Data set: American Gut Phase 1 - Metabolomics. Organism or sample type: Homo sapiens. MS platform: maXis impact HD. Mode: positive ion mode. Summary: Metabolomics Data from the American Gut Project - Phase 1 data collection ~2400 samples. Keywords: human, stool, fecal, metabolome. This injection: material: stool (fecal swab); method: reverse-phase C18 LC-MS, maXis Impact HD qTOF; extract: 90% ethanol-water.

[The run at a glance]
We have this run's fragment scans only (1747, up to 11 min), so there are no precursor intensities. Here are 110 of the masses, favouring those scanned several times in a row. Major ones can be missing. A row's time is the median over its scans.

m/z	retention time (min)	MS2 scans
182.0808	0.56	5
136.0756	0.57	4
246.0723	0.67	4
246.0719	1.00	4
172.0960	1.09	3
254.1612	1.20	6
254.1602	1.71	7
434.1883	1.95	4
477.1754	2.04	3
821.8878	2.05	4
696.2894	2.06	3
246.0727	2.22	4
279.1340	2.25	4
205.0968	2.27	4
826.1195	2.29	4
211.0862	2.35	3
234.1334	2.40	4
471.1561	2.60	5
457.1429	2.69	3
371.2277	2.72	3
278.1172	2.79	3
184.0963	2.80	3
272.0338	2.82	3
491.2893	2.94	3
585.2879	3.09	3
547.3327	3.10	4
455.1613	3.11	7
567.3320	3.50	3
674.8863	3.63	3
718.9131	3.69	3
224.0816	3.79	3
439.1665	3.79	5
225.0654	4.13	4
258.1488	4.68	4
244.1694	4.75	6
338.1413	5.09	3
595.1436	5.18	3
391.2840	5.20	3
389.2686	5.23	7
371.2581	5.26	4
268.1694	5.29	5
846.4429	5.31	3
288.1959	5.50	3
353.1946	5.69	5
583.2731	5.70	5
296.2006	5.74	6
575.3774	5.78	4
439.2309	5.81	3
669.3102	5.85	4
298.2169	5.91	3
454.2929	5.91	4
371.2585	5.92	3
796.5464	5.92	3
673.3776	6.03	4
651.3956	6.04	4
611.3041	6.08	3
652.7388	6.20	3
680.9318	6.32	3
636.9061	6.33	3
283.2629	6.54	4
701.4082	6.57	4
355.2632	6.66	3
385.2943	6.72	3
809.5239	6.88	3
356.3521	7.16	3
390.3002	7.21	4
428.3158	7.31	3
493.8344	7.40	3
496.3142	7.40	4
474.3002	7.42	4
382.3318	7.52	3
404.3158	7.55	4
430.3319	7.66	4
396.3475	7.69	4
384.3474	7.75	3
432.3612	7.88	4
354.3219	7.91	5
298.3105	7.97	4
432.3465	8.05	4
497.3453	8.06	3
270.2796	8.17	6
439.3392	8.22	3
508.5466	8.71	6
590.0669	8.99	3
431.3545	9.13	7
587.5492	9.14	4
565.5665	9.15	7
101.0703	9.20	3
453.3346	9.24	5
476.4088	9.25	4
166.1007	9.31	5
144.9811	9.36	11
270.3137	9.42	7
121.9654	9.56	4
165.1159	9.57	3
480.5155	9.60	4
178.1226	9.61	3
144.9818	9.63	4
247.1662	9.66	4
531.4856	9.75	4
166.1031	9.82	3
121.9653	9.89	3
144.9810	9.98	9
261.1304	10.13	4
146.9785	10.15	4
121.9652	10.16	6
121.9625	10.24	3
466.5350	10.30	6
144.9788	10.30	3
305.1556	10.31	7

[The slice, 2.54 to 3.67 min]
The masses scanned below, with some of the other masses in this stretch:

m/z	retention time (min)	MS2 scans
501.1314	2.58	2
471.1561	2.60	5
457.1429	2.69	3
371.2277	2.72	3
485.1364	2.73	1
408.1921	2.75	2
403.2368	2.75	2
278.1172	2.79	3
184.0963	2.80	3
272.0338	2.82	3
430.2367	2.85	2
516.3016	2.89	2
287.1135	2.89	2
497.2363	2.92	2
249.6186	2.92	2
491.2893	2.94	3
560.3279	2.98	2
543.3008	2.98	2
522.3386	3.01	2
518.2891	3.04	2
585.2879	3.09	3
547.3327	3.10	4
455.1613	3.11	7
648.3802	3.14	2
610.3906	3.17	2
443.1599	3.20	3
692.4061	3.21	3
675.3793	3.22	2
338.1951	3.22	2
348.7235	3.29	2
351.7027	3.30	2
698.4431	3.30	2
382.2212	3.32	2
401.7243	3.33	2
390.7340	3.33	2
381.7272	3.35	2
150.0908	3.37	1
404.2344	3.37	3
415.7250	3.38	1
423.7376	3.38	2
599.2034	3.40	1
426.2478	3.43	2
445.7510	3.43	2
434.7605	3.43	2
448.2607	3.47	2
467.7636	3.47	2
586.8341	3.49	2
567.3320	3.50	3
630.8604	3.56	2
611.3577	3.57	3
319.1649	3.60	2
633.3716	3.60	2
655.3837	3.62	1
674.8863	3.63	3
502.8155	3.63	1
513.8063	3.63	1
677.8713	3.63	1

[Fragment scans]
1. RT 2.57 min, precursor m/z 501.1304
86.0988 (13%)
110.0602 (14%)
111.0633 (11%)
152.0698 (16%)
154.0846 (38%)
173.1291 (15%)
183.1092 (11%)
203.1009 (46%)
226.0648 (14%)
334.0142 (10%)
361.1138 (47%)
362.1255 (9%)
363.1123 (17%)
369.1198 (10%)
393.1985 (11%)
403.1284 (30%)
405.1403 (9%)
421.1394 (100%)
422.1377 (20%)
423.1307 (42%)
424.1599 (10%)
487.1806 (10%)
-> By mass alone: 110.0602 C6H8NO+.

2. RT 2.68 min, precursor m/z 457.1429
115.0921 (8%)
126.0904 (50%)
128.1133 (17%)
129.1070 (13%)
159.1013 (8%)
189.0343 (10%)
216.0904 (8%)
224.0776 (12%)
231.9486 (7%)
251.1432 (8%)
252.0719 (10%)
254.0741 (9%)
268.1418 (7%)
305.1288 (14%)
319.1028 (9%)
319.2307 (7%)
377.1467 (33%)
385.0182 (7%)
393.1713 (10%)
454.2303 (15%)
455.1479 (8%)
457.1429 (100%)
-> By mass alone: 159.1013 C8H15O3+.

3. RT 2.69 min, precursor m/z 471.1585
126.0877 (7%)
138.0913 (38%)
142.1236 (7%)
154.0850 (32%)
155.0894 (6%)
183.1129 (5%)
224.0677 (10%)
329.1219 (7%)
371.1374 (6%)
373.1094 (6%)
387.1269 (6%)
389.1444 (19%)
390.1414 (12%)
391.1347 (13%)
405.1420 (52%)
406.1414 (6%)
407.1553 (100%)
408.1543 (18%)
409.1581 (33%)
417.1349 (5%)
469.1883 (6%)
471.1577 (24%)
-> Formula candidates: C24H27N2O6S+ 0.13. By mass alone: 138.0913 C8H12NO+.

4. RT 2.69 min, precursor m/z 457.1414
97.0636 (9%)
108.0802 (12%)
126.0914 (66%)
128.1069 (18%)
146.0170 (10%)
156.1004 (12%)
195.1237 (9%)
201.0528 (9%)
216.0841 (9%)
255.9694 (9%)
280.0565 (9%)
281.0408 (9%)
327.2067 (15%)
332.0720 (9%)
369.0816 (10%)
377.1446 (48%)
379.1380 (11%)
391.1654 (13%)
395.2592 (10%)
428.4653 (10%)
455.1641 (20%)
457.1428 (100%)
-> By mass alone: 128.1069 C7H14NO+, 126.0914 C7H12NO+, 108.0802 C7H10N+.

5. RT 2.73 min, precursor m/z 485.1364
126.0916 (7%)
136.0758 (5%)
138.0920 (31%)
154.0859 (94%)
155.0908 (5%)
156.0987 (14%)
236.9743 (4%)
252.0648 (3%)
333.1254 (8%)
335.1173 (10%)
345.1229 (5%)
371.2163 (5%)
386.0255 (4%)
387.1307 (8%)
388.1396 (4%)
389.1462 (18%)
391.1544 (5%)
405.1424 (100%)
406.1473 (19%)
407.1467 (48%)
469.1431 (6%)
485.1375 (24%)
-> Reads as metal adduct ion.

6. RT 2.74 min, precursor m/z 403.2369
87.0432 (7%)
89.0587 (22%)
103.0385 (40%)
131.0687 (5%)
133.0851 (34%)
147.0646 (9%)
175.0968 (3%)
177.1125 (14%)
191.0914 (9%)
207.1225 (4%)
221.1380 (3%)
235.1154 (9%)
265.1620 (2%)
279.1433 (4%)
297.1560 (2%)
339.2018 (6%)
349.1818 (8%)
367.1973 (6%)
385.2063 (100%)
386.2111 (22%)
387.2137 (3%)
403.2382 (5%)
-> Reads as magnesium adduct ion (MgC14H36N4O6Na+).

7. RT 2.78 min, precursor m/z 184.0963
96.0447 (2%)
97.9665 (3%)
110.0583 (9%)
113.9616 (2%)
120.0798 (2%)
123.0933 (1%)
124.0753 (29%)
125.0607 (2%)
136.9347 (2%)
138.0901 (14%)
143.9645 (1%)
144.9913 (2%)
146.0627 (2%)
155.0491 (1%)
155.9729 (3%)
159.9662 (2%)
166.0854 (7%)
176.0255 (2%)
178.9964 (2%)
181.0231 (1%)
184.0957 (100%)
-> C9H14NO3+; most likely C9H13NO3 as [M+H]+. No structure assigned. A better scan would help confirm this.
Peak formulas, by exact mass:
- m/z 96.0447 C5H6NO+
- m/z 120.0798 C8H10N+
- m/z 124.0753 C7H10NO+
- m/z 138.0901 C8H12NO+
- m/z 166.0854 C9H12NO2+
- m/z 184.0957 C9H14NO3+ precursor
Ranked candidates for C9H13NO3 [M+H]+:
- CC1(C)OC(=O)C2C(=O)NCCC21, p=0.06
- O=C(O)CC12CCCN1C(=O)CC2 (in silico), p=0.04
- other, p=0.90

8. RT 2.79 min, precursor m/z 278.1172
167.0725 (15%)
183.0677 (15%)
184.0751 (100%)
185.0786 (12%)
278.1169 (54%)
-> Best formula C18H15NO2 as [M+H]+; not identified further.
Peak formulas, by exact mass:
- m/z 167.0725 C12H9N+•
- m/z 183.0677 C12H9NO+•
- m/z 184.0751 C12H10NO+
- m/z 278.1169 C18H16NO2+ precursor

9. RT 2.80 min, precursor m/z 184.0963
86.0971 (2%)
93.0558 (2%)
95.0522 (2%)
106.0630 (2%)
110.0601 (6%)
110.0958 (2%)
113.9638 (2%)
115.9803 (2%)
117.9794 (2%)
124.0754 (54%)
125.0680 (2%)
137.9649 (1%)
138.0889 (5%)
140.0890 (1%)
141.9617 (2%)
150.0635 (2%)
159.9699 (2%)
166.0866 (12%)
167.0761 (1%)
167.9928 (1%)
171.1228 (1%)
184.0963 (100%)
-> C9H14NO3+; most likely C9H13NO3 as [M+H]+. No structure assigned. A better scan would help confirm this.
Peak formulas, by exact mass:
- m/z 110.0601 C6H8NO+
- m/z 124.0754 C7H10NO+
- m/z 166.0866 C9H12NO2+
- m/z 184.0963 C9H14NO3+ precursor
Ranked candidates for C9H13NO3 [M+H]+:
- CC1(C)OC(=O)C2C(=O)NCCC21, p=0.06
- O=C(O)CC12CCCN1C(=O)CC2 (in silico), p=0.04
- other, p=0.90

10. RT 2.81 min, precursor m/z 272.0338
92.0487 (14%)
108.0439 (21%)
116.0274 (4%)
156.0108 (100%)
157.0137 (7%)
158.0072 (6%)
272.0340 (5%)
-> Formula candidates: C9H10N3O5S+ 0.78. The first would be C9H9N3O5S as [M+H]+. Under C9H10N3O5S+: fragments: 158.0072 C5H4NO5+, 156.0108 C6H6NO2S+, 116.0274 C3H6N3S+, 108.0439 C6H6NO+, 92.0487 C6H6N+.

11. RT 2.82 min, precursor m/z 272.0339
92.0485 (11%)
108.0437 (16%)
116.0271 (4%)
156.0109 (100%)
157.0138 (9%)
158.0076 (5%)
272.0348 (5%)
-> Formula candidates: C9H10N3O5S+ 0.58. The first would be C9H9N3O5S as [M+H]+. Under C9H10N3O5S+: peaks explained: 158.0076 C5H4NO5+, 156.0109 C6H6NO2S+, 116.0271 C3H6N3S+, 108.0437 C6H6NO+, 92.0485 C6H6N+.

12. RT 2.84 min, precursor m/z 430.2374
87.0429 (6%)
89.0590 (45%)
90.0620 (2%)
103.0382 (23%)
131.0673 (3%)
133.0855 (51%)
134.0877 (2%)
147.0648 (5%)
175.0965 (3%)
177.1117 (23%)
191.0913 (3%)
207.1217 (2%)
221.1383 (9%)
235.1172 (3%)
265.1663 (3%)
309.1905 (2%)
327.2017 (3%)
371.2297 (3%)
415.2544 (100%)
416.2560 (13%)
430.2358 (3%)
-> By mass alone: 103.0382 C4H7O3+, 89.0590 C4H9O2+, 87.0429 C4H7O2+. Possible markers: 89.0590 (polyethylene glycol unit).

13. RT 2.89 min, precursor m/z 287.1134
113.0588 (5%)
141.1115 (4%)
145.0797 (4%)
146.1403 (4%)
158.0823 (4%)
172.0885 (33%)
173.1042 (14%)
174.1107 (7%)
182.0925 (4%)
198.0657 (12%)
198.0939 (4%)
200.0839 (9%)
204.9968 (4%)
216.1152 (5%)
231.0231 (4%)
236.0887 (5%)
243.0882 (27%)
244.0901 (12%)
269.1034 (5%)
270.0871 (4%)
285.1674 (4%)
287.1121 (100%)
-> [M+H]+ of C14H14N4O3, probably 10-(2-hydroxyethyl)-7,8-dimethylbenzo[g]pteridine-2,4-dione, Cc1cc2nc3c(=O)[nH]c(=O)nc-3n(CCO)c2cc1C.

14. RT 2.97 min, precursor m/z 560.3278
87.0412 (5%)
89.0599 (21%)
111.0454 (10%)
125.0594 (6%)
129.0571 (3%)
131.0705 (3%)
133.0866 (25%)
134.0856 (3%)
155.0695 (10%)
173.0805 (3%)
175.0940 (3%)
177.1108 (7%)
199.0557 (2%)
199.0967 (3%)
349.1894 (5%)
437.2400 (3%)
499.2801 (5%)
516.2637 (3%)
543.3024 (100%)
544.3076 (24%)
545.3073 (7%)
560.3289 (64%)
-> C24H50NO13+; most likely C24H46O13 as [M+NH4]+. No structure assigned.
Peak formulas, by exact mass:
- m/z 89.0599 C4H9O2+
- m/z 125.0594 C7H9O2+
- m/z 155.0695 C8H11O3+
- m/z 543.3024 C24H47O13+
- m/z 560.3289 C24H50NO13+ precursor

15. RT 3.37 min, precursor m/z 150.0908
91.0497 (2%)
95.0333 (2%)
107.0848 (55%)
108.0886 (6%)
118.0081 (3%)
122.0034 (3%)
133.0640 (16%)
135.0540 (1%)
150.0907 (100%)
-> The ion is C9H12NO+.
Peak formulas, by exact mass:
- m/z 107.0848 C8H11+
- m/z 133.0640 C9H9O+
- m/z 150.0907 C9H12NO+ precursor

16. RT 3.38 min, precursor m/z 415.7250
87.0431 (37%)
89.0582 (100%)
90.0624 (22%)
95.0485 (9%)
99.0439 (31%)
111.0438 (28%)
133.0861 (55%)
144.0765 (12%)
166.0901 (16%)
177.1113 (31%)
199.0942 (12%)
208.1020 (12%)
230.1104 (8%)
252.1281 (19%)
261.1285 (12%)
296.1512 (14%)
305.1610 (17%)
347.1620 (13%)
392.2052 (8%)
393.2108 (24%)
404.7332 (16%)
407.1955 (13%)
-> By mass alone: 87.0431 C4H7O2+.

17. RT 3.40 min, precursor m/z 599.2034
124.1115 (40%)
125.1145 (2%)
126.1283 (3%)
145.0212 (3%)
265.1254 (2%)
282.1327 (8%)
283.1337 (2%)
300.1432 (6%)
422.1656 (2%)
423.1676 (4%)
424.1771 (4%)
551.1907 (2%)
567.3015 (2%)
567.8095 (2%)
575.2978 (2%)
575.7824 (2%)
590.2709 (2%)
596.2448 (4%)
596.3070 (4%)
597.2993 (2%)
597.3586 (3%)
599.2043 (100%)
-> By mass alone: 126.1283 C8H16N+, 124.1115 C8H14N+.

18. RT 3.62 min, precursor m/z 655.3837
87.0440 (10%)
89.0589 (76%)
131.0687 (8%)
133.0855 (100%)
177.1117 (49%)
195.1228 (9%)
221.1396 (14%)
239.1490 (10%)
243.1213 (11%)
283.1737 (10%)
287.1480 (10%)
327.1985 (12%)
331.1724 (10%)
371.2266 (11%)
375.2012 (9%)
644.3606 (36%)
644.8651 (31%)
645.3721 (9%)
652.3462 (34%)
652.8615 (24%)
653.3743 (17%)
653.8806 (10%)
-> Formula candidates: C38H55O9+ 0.08. By mass alone: 89.0589 C4H9O2+, 87.0440 C4H7O2+. Possible markers: 89.0589 (polyethylene glycol unit).

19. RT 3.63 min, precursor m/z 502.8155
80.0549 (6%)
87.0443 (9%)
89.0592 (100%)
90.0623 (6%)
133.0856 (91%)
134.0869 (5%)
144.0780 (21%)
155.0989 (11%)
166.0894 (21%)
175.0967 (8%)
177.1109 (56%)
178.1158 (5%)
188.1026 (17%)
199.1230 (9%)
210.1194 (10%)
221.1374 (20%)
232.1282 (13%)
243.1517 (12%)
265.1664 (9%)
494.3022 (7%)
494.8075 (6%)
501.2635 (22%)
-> By mass alone: 89.0592 C4H9O2+, 87.0443 C4H7O2+. Possible markers: 89.0592 (polyethylene glycol unit).

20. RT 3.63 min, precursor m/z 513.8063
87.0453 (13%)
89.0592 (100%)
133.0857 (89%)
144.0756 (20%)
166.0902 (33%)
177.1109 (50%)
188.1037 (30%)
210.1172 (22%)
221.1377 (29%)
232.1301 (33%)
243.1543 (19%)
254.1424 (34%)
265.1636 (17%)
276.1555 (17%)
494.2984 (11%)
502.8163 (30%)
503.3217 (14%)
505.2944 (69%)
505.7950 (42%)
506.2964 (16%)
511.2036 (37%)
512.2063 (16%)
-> By mass alone: 144.0756 C5H10N3O2+, 89.0592 C4H9O2+. Possible markers: 89.0592 (polyethylene glycol unit).

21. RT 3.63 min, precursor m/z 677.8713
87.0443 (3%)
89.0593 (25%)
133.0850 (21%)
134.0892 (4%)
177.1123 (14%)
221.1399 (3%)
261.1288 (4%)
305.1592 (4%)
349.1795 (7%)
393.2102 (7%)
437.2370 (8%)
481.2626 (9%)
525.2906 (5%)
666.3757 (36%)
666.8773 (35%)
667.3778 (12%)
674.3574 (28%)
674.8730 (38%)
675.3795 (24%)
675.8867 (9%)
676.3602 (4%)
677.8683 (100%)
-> By mass alone: 89.0593 C4H9O2+, 87.0443 C4H7O2+. Possible markers: 89.0593 (polyethylene glycol unit).

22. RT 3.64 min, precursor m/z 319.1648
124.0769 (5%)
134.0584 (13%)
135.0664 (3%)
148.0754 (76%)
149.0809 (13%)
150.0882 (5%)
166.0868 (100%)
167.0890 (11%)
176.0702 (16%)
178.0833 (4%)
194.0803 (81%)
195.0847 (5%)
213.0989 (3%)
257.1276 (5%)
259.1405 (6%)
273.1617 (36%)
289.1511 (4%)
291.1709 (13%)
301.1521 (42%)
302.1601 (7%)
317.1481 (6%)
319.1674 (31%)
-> C17H23N2O4+; most likely C17H22N2O4 as [M+H]+. No structure assigned.
Peak formulas, by exact mass:
- m/z 148.0754 C9H10NO+
- m/z 176.0702 C10H10NO2+
- m/z 194.0803 C10H12NO3+
- m/z 257.1276 C15H17N2O2+
- m/z 291.1709 C16H23N2O3+
- m/z 301.1521 C17H21N2O3+
- m/z 319.1674 C17H23N2O4+ precursor

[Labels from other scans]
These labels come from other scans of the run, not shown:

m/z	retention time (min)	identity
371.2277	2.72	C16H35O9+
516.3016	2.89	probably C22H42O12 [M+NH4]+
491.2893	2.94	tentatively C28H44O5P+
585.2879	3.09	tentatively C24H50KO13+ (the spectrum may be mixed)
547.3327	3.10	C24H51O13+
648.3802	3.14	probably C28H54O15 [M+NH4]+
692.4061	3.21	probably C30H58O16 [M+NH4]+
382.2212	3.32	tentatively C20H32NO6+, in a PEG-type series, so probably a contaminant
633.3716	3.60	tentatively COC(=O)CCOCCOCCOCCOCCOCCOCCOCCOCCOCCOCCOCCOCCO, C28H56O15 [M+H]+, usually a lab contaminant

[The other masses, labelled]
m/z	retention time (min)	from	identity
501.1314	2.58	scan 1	unassigned
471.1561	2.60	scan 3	unassigned
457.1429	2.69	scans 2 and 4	unassigned
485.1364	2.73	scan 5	probably a metal adduct ion
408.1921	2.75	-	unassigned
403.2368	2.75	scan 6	probably a magnesium adduct ion
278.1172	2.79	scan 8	probably C18H15NO2 [M+H]+
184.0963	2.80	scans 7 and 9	probably C9H13NO3 [M+H]+
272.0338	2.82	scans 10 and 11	unassigned
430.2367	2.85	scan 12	unassigned
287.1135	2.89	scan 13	likely 10-(2-hydroxyethyl)-7,8-dimethylbenzo[g]pteridine-2,4-dione, C14H14N4O3 [M+H]+
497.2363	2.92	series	likely a PEG-type polymer or detergent, one of a series 44.026 Da apart in neutral mass
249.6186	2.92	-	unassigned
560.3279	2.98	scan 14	probably C24H46O13 [M+NH4]+
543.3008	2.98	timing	probably [M+H]+ of the molecule that gives 560.3279 (C24H46O13)
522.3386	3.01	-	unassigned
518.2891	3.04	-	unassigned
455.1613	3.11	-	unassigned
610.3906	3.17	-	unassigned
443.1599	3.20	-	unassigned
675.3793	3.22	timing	probably [M+H]+ of the molecule that gives 692.4061 (C30H58O16)
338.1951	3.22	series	likely a PEG-type polymer or detergent, one of a series 44.026 Da apart in neutral mass
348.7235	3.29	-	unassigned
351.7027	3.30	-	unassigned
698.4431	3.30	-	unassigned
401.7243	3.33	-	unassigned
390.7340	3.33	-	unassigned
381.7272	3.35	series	likely a PEG-type polymer or detergent, one of a series 44.026 Da apart in neutral mass
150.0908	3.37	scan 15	C9H12NO+
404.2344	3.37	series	likely a PEG-type polymer or detergent, one of a series 44.026 Da apart in neutral mass
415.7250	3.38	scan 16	unassigned
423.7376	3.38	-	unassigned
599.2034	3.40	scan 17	unassigned
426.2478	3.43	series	likely a PEG-type polymer or detergent, one of a series 44.026 Da apart in neutral mass
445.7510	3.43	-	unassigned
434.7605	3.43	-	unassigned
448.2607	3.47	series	likely a PEG-type polymer or detergent, one of a series 44.026 Da apart in neutral mass
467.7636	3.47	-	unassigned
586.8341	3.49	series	likely a PEG-type polymer or detergent, one of a series 44.026 Da apart in neutral mass
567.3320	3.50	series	likely a PEG-type polymer or detergent, one of a series 44.026 Da apart in neutral mass
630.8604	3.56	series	likely a PEG-type polymer or detergent, one of a series 44.026 Da apart in neutral mass
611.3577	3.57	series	likely a PEG-type polymer or detergent, one of a series 44.026 Da apart in neutral mass
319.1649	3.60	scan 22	probably C17H22N2O4 [M+H]+
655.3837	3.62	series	likely a PEG-type polymer or detergent, one of a series 44.026 Da apart in neutral mass
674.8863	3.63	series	likely a PEG-type polymer or detergent, one of a series 44.026 Da apart in neutral mass
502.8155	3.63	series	likely a PEG-type polymer or detergent, one of a series 44.026 Da apart in neutral mass
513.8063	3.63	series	likely a PEG-type polymer or detergent, one of a series 44.026 Da apart in neutral mass
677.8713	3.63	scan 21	unassigned

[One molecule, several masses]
- At 2.98 min, 2 masses probably come from one molecule, C24H46O13: 560.3279 [M+NH4]+ and 543.3008 [M+H]+.
- At 3.21 min, 2 masses probably come from one molecule, C30H58O16: 692.4061 [M+NH4]+ and 675.3793 [M+H]+.